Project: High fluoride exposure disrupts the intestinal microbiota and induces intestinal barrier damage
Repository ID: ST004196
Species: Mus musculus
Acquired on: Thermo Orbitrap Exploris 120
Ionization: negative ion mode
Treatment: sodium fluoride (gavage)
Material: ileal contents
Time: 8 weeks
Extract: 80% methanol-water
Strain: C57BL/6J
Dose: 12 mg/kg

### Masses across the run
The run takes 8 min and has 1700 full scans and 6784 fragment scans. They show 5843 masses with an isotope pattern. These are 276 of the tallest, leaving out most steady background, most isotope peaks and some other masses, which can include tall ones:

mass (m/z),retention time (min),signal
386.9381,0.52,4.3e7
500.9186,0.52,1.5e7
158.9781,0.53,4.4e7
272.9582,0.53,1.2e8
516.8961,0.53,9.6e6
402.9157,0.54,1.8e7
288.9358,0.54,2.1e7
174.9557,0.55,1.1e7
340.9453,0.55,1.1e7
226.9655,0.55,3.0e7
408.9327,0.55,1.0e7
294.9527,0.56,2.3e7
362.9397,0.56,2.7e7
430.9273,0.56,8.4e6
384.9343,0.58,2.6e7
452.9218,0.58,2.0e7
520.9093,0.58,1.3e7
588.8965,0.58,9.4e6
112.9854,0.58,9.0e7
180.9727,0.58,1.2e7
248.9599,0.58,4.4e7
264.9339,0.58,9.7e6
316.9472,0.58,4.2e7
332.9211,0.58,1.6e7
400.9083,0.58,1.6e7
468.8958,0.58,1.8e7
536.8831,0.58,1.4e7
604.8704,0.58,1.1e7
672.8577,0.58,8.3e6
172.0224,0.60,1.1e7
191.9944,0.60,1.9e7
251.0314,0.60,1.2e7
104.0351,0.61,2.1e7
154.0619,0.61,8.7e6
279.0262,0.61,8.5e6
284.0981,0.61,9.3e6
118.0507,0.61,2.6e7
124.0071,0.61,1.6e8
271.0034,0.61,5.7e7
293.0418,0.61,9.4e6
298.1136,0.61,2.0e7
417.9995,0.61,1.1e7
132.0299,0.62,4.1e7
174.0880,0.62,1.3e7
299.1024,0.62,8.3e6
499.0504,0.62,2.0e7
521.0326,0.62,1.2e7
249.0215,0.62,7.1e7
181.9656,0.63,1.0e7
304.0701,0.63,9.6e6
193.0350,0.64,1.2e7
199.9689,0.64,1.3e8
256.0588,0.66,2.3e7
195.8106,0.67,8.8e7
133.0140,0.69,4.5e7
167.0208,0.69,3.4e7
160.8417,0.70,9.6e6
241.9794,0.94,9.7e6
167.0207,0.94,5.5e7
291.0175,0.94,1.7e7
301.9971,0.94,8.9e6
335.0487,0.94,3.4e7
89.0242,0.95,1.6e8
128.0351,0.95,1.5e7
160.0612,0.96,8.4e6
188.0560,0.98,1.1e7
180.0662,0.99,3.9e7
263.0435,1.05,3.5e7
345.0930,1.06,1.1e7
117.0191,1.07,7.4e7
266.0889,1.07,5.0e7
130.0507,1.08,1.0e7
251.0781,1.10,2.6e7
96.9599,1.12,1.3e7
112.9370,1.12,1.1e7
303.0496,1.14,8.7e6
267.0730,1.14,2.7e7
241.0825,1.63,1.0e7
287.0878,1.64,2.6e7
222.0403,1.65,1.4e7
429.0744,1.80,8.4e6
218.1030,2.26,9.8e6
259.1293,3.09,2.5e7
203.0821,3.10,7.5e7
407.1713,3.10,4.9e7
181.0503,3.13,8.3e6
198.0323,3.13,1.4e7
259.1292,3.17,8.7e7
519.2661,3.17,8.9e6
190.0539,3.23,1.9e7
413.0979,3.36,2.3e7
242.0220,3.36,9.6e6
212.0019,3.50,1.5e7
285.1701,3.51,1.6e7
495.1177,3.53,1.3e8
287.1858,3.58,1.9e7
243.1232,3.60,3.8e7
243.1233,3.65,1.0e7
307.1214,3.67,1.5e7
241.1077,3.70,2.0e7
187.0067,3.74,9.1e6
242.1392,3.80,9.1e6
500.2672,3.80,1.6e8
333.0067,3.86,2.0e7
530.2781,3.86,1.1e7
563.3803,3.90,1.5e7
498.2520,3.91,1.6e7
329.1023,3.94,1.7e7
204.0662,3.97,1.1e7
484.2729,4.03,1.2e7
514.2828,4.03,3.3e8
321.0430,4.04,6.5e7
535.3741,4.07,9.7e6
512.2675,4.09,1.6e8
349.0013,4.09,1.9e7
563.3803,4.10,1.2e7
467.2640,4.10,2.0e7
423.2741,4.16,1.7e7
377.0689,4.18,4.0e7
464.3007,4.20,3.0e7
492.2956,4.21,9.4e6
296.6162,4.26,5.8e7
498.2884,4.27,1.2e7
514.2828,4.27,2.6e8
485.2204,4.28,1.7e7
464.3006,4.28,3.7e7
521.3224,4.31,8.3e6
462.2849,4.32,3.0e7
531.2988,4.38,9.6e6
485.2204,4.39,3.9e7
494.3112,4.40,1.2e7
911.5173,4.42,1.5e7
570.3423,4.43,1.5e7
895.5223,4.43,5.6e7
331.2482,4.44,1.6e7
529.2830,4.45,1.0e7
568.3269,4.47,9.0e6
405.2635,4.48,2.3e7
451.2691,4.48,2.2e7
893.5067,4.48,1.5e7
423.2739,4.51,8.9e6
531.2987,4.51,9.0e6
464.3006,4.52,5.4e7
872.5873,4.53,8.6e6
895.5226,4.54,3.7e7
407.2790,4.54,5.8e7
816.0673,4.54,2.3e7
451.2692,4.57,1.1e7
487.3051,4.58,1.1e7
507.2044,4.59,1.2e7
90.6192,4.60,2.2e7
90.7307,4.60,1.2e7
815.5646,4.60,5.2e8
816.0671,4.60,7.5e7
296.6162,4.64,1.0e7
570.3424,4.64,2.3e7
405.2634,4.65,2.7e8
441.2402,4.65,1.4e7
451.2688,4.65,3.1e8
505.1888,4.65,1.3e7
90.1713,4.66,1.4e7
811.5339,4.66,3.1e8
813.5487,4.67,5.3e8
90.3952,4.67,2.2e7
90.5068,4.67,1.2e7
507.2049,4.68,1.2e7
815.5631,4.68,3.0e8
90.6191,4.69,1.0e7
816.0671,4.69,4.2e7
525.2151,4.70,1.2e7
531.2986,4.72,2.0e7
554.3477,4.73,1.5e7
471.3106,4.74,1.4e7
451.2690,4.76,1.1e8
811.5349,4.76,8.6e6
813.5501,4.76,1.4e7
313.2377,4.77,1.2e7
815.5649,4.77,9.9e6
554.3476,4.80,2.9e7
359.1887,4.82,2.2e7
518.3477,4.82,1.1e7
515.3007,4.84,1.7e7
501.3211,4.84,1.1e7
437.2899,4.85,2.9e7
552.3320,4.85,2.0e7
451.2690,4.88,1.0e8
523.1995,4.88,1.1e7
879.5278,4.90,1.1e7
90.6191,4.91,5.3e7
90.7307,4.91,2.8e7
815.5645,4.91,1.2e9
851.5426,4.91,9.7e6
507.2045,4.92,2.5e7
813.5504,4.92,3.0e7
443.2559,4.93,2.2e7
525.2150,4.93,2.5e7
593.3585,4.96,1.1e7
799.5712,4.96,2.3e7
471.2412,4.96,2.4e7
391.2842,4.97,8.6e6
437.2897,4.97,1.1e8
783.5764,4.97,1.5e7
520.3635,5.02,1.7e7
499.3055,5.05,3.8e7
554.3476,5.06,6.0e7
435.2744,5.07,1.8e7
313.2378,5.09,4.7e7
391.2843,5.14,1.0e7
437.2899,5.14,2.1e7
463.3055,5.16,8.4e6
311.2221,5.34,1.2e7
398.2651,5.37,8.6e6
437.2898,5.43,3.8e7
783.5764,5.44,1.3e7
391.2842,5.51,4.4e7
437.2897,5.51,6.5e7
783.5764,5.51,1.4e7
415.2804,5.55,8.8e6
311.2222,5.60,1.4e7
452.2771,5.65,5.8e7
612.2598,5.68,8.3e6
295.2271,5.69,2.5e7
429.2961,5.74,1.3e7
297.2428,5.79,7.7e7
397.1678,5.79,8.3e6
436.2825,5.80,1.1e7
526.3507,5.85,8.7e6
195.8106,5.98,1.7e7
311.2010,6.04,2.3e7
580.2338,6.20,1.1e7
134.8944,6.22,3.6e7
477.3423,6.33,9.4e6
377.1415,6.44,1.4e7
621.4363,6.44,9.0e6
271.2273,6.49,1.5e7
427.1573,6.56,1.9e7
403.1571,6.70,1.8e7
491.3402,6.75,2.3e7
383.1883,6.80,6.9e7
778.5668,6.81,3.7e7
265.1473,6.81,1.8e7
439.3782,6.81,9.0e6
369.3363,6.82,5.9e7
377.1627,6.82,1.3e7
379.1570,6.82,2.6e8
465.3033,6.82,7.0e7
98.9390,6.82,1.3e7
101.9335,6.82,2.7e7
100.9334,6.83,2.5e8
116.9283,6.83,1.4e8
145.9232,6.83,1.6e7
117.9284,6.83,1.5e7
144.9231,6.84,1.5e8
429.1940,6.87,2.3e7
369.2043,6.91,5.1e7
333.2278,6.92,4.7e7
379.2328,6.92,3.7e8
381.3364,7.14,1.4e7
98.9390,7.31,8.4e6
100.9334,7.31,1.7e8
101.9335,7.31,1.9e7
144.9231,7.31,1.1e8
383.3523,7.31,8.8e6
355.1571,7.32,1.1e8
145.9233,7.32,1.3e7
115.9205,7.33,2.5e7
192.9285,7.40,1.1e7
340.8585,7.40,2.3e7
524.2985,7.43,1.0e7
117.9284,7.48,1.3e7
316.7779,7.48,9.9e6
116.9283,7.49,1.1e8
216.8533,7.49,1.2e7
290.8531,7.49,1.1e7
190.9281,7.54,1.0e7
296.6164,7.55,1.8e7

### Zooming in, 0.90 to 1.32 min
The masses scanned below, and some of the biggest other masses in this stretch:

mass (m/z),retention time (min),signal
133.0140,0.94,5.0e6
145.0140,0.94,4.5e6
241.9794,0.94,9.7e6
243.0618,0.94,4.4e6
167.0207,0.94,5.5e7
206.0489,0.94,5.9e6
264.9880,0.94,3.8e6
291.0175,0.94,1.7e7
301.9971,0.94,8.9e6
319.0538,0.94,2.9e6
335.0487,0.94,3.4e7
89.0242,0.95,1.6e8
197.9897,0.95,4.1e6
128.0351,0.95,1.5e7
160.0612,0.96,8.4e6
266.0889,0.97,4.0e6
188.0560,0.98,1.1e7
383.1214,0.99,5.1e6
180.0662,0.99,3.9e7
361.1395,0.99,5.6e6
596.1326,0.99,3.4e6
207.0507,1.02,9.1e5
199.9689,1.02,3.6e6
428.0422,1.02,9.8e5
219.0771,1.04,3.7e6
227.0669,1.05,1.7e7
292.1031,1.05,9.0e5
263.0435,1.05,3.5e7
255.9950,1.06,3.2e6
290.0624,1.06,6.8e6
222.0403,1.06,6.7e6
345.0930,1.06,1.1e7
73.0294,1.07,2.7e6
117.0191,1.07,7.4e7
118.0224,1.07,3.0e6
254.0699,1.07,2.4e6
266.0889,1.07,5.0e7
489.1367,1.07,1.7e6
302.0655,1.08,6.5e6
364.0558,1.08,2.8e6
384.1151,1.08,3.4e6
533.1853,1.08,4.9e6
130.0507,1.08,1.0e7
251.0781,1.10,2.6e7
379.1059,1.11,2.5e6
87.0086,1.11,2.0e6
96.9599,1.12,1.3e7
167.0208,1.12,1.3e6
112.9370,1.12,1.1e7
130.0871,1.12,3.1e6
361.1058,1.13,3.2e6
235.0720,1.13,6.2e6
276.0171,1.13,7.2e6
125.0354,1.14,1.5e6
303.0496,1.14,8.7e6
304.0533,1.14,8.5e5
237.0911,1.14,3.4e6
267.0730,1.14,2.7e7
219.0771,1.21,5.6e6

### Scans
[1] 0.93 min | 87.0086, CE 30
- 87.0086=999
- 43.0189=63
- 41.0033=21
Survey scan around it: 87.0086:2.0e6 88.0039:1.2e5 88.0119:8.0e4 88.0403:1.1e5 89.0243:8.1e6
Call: Assigned product ions: 43.0189 C2H3O-, 41.0033 C2HO-. The ion is C3H3O3-.

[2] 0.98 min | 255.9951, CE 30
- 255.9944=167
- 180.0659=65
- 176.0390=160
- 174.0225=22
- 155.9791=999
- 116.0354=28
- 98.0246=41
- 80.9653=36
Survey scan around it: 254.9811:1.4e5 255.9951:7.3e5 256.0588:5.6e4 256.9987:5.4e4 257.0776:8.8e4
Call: Fragment formulas: 176.0390 C6H10NO3S-, 155.9791 C2H6NO3S2-. C6H10NO6S2-; most likely C6H11NO6S2 as [M-H]-. No structure assigned. Class: Fatty Acyls.
Chance of each structure for C6H11NO6S2 [M-H]-:
  O=C(O)CCC(=O)NCCSS(=O)(=O)O (in silico) 0.23
  something else 0.77

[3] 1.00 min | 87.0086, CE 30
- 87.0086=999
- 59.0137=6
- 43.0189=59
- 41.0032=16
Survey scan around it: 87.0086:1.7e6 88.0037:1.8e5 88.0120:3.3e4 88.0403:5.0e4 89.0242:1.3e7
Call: Fragments: 59.0137 C2H3O2-, 43.0189 C2H3O-, 41.0032 C2HO-. The ion is C3H3O3-.

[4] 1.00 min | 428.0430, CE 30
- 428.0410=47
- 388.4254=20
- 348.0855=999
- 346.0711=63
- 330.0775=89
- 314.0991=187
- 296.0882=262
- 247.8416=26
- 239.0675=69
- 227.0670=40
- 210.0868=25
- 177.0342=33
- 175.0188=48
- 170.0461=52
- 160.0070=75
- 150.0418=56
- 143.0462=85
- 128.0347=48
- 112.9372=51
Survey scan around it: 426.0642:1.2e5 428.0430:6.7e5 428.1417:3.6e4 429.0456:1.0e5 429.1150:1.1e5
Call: Assigned ions: 348.0855 C12H18N3O7S-, 314.0991 C12H16N3O7-, 143.0462 C5H7N2O3-. C12H18N3O10S2-; most likely C12H19N3O10S2 as [M-H]-. No structure assigned.
Chance of each structure for C12H19N3O10S2 [M-H]-:
  CC(=O)NC(CCC(=O)NC(CSS(=O)(=O)O)C(=O)NCC(=O)O)C(=O)O (in silico) 0.22
  something else 0.78

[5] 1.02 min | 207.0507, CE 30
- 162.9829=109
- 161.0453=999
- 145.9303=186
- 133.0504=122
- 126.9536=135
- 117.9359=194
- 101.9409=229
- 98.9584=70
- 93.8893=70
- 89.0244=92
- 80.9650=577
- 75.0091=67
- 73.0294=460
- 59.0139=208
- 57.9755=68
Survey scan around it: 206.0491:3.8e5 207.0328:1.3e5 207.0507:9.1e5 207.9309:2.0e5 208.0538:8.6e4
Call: Fragment formulas: 161.0453 C6H9O5-, 73.0294 C3H5O2-. The ion is C7H11O7-.

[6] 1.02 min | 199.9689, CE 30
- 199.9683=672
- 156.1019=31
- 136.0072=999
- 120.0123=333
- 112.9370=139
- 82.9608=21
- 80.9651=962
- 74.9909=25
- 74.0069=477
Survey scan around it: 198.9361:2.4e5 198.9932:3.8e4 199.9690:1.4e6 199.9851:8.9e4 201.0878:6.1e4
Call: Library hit: Cysteine-S-sulfate; C3H7NO5S2; [M-H]-; NC(CSS(=O)(=O)O)C(=O)O.

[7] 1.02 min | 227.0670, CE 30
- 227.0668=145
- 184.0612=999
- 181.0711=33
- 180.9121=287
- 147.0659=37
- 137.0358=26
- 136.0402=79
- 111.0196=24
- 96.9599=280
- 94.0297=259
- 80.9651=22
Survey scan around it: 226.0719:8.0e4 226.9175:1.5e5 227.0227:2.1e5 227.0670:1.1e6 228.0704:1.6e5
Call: Assigned product ions: 184.0612 C8H10NO4-, 136.0402 C7H6NO2-, 94.0297 C5H4NO-. C9H12N2O5, [M-H]-: deoxyuridine or an isomer (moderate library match). O=c1nc(O)ccn1C1CC(O)C(CO)O1

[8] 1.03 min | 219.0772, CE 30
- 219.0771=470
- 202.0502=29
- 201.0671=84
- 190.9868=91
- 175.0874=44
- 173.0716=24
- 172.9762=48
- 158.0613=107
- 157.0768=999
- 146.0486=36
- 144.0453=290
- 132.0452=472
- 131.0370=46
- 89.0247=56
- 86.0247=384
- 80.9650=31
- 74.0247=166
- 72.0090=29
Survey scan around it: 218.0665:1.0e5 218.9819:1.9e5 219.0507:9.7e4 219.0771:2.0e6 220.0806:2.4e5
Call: The ion is C11H11N2O3-.

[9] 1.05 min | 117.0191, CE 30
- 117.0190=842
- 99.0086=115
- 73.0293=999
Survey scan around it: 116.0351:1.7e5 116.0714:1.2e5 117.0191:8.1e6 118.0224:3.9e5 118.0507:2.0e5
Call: Assigned ions: 99.0086 C4H3O3-, 73.0293 C3H5O2-. C4H5O4-; most likely C4H6O4 as [M-H]-. No structure assigned.
Chance of each structure for C4H6O4 [M-H]-:
  Succinic acid, O=C(O)CCC(=O)O 0.36
  something else 0.64

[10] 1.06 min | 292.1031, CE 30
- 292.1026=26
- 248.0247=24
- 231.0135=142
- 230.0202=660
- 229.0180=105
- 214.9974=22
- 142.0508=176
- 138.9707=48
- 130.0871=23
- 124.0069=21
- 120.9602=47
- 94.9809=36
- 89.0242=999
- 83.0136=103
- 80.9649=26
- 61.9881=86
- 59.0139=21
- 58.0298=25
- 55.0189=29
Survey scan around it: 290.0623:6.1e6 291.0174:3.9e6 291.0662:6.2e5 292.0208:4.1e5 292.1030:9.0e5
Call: Losses from the precursor: C8H13NO5 to 89.0242. Fragment formulas: 142.0508 C6H8NO3-, 89.0242 C3H5O3-, 83.0136 C4H3O2-. [M-H]- of C11H19NO8; a weak lead is N-Acetylmuramic Acid, CC(=O)NC1C(O)OC(CO)C(O)C1OC(C)C(=O)O or something close to it.
Chance of each structure for C11H19NO8 [M-H]-:
  N-Acetylmuramic Acid, CC(=O)NC1C(O)OC(CO)C(O)C1OC(C)C(=O)O 0.49
  CC(=O)NC1C(O)OC(CO)C(O)C1OCCC(=O)O 0.10
  2-Acetamido-4-O-(1-carboxyethyl)-2-deoxyglucose, CC(=O)NC1C(O)OC(CO)C(OC(C)C(=O)O)C1O 0.08
  something else 0.33

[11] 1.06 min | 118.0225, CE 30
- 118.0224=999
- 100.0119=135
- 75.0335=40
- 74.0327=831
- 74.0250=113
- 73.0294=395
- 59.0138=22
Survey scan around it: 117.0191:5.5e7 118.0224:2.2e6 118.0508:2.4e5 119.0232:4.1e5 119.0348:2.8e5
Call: Losses from the precursor: H2O to 100.0119, CO2 to 74.0327. The ion is C4H5O4-. The selected precursor is its M+1 isotope peak.

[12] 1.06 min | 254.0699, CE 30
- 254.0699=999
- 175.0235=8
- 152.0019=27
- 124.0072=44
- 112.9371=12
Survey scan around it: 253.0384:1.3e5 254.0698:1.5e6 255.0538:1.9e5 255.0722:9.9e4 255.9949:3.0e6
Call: [M-H]- of C8H17NO6S, probably CC(C)(CO)C(O)C(=O)NCCS(=O)(=O)O.
Chance of each structure for C8H17NO6S [M-H]-:
  CC(C)(CO)C(O)C(=O)NCCS(=O)(=O)O 0.77
  something else 0.23

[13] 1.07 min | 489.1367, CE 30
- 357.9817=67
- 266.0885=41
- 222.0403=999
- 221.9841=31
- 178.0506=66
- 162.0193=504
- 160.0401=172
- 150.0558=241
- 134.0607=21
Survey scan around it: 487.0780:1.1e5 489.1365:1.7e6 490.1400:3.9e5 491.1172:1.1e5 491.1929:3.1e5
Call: No formula scored well. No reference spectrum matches.

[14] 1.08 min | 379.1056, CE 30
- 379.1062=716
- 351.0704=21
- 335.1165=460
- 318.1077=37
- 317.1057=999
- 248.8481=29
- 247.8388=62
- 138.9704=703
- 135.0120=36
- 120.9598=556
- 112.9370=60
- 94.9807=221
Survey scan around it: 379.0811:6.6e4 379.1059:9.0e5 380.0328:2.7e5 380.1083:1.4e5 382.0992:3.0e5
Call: Losses from the precursor: CO2 to 335.1165. Formula candidates: C15H23O9S- 0.46. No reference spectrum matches.

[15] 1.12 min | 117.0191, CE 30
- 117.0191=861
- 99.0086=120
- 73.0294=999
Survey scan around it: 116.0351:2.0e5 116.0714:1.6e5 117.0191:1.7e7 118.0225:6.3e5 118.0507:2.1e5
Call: Losses from the precursor: H2O to 99.0086, CO2 to 73.0294. Assigned product ions: 99.0086 C4H3O3-, 73.0294 C3H5O2-. [M-H]- of C4H6O4, probably Succinic acid, O=C(O)CCC(=O)O.
Chance of each structure for C4H6O4 [M-H]-:
  Succinic acid, O=C(O)CCC(=O)O 0.72
  something else 0.28

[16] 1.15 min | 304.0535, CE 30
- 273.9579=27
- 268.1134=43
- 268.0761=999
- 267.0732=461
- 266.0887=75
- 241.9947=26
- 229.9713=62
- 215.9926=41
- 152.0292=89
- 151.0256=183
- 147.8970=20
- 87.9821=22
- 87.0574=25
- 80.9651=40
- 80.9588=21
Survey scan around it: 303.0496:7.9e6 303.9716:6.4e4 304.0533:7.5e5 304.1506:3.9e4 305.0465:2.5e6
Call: Losses from the precursor: HCl to 268.0761. Tentative composition C10H12ClN4O5-. The selected precursor is its M+1 isotope peak.

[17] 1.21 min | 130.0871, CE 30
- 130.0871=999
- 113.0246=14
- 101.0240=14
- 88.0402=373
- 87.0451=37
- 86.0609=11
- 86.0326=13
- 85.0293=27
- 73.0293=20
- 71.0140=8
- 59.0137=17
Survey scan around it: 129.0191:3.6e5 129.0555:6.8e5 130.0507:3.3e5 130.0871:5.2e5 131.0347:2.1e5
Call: Fragments: 88.0402 C3H6NO2-, 87.0451 C4H7O2-. The ion is C6H12NO2-. Possibly formed in the source.

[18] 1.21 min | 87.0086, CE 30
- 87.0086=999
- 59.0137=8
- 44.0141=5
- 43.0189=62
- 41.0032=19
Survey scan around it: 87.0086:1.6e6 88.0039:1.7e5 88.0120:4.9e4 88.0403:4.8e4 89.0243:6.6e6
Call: Peaks explained: 43.0189 C2H3O-, 41.0032 C2HO-. The ion is C3H3O3-. Possibly formed in the source.

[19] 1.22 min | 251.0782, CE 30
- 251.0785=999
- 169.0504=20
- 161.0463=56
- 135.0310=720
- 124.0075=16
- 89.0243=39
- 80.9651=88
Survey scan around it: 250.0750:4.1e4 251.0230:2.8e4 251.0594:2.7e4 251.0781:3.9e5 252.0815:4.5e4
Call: Assigned ions: 161.0463 C7H5N4O-, 135.0310 C5H3N4O-, 89.0243 C3H5O3-. The ion is C10H11N4O4-.

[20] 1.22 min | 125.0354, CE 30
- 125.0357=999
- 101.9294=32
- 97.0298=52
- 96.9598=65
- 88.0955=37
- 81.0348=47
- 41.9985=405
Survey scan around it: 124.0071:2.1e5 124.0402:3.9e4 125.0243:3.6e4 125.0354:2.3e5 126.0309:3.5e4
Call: C5H5N2O2-; most likely C5H6N2O2 as [M-H]-. No structure assigned.
Chance of each structure for C5H6N2O2 [M-H]-:
  Thymine, Cc1cnc(O)nc1O 0.30
  6-methyl-1H-pyrimidine-2,4-dione, Cc1cc(=O)[nH]c(=O)[nH]1 0.12
  4-ethenyl-5-hydroxy-1,3-dihydroimidazol-2-one, C=Cc1[nH]c(=O)[nH]c1O 0.07
  something else 0.51

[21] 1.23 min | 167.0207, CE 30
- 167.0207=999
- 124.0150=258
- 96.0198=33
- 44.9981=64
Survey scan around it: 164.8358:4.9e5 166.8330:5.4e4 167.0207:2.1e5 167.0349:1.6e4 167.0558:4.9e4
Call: Assigned product ions: 124.0150 C4H2N3O2-, 96.0198 C3H2N3O-, 44.9981 CHO2-. C5H3N4O3-; most likely C5H4N4O3 as [M-H]-. No structure assigned.
Chance of each structure for C5H4N4O3 [M-H]-:
  Uric acid, O=c1[nH]c(=O)c2[nH]c(O)nc2[nH]1 0.22
  7-hydroxy-3,9-dihydropurine-2,8-dione, O=c1ncc2c([nH]1)[nH]c(=O)n2O 0.03
  3-hydroxy-7H-purine-2,6-dione, O=c1[nH]c(=O)n(O)c2nc[nH]c12 0.03
  something else 0.72

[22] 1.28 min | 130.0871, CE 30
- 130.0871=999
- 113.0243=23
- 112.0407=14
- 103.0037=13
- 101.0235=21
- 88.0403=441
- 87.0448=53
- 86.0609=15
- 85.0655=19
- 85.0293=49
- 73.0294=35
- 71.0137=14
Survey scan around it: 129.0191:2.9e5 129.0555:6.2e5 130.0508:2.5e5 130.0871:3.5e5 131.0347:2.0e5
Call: Fragments: 88.0403 C3H6NO2-, 87.0448 C4H7O2-, 85.0293 C4H5O2-, 73.0294 C3H5O2-. C6H12NO2-; most likely C6H13NO2 as [M-H]-. No structure assigned.
Chance of each structure for C6H13NO2 [M-H]-:
  Leucine, CC(C)CC(N)C(=O)O 0.23
  2-(propan-2-ylamino)propanoic acid, CC(C)NC(C)C(=O)O 0.06
  Isoleucine, CCC(C)C(N)C(=O)O 0.04
  something else 0.67

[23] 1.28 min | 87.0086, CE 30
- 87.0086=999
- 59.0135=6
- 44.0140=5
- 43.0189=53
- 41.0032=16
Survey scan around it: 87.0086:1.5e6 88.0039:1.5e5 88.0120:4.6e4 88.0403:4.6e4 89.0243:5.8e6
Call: Fragment formulas: 59.0135 C2H3O2-, 43.0189 C2H3O-, 41.0032 C2HO-. The ion is C3H3O3-. Possibly formed in the source.

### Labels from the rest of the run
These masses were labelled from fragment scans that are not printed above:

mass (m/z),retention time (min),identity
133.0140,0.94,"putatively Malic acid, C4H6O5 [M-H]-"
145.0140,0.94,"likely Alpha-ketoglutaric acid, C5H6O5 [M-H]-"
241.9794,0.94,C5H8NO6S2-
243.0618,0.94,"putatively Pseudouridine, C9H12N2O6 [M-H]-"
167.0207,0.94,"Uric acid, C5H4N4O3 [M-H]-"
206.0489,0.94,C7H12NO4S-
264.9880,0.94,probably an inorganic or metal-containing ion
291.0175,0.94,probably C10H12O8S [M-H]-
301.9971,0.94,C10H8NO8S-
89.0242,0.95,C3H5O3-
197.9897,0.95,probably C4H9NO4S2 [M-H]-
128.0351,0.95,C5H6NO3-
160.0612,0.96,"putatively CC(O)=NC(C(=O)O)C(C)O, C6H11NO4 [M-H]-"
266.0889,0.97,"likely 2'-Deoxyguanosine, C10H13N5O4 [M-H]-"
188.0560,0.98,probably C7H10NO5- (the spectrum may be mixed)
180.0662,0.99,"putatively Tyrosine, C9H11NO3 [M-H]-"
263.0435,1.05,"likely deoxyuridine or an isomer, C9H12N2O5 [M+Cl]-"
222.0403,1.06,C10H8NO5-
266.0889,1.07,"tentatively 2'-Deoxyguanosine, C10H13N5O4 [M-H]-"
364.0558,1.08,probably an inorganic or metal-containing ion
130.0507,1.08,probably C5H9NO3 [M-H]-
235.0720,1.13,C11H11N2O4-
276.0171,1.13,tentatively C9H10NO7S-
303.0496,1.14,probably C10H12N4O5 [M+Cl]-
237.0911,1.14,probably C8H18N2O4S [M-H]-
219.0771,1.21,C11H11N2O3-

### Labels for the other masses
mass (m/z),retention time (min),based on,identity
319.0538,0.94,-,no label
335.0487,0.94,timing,probably [2M-H]- of the molecule that gives 167.0207 (Uric acid)
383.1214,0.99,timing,probably [2M+Na-2H]- of the molecule that gives 180.0662 (putatively Tyrosine)
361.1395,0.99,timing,probably [2M-H]- of the molecule that gives 180.0662 (putatively Tyrosine)
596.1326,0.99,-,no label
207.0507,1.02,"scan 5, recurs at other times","C7H11O7- (perhaps background, or a peak's tail)"
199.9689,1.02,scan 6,"putatively Cysteine-S-sulfate, C3H7NO5S2 [M-H]-"
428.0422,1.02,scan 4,probably C12H19N3O10S2 [M-H]-
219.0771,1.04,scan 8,C11H11N2O3-
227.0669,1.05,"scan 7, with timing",probably [M-H]- of the molecule that gives 263.0435 (likely deoxyuridine or an isomer)
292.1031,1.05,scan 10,"tentatively N-Acetylmuramic Acid or an isomer, C11H19NO8 [M-H]-"
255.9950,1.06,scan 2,probably C6H11NO6S2 [M-H]-
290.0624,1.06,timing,probably [M+NO3]- of the molecule that gives 263.0435 (likely deoxyuridine or an isomer)
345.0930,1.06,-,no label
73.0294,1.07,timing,probably an in-source fragment of the molecule that gives 117.0191 (likely Succinic acid)
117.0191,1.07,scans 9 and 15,"likely Succinic acid, C4H6O4 [M-H]-"
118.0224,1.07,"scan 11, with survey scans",probably an isotope peak of 117.0191
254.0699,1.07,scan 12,"likely CC(C)(CO)C(O)C(=O)NCCS(=O)(=O)O, C8H17NO6S [M-H]-"
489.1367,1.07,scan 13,no label
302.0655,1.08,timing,probably [M+Cl]- of the molecule that gives 266.0889 (tentatively 2'-Deoxyguanosine)
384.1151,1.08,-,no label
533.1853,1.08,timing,probably [2M-H]- of the molecule that gives 266.0889 (tentatively 2'-Deoxyguanosine)
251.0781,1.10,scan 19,C10H11N4O4-
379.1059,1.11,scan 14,no label
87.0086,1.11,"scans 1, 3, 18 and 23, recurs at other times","C3H3O3- (perhaps background, or a peak's tail)"
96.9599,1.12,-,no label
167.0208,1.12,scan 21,probably C5H4N4O3 [M-H]-
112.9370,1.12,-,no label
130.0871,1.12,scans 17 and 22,probably C6H13NO2 [M-H]-
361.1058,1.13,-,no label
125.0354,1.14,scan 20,probably C5H6N2O2 [M-H]-
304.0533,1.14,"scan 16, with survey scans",probably an isotope peak of 303.0496
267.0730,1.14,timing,probably [M-H]- of the molecule that gives 303.0496 (C10H12N4O5)

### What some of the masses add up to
- At 0.94 min, 2 masses probably come from one molecule, Uric acid (C5H4N4O3): 167.0207 [M-H]- and 335.0487 [2M-H]-.
- At 0.99 min, 3 masses probably come from one molecule, putatively Tyrosine (C9H11NO3): 180.0662 [M-H]-, 361.1395 [2M-H]- and 383.1214 [2M+Na-2H]-.
- At 1.05 min, 3 masses probably come from one molecule, likely deoxyuridine or an isomer (C9H12N2O5): 263.0435 [M+Cl]-, 227.0669 [M-H]- and 290.0624 [M+NO3]-.
- At 1.07 min, 2 masses probably come from one molecule, likely Succinic acid (C4H6O4): 117.0191 [M-H]- and 73.0294 fragment.
- At 1.07 min, 3 masses probably come from one molecule, tentatively 2'-Deoxyguanosine (C10H13N5O4): 266.0889 [M-H]-, 302.0655 [M+Cl]- and 533.1853 [2M-H]-.
- At 1.14 min, 2 masses probably come from one molecule, C10H12N4O5: 303.0496 [M+Cl]- and 267.0730 [M-H]-.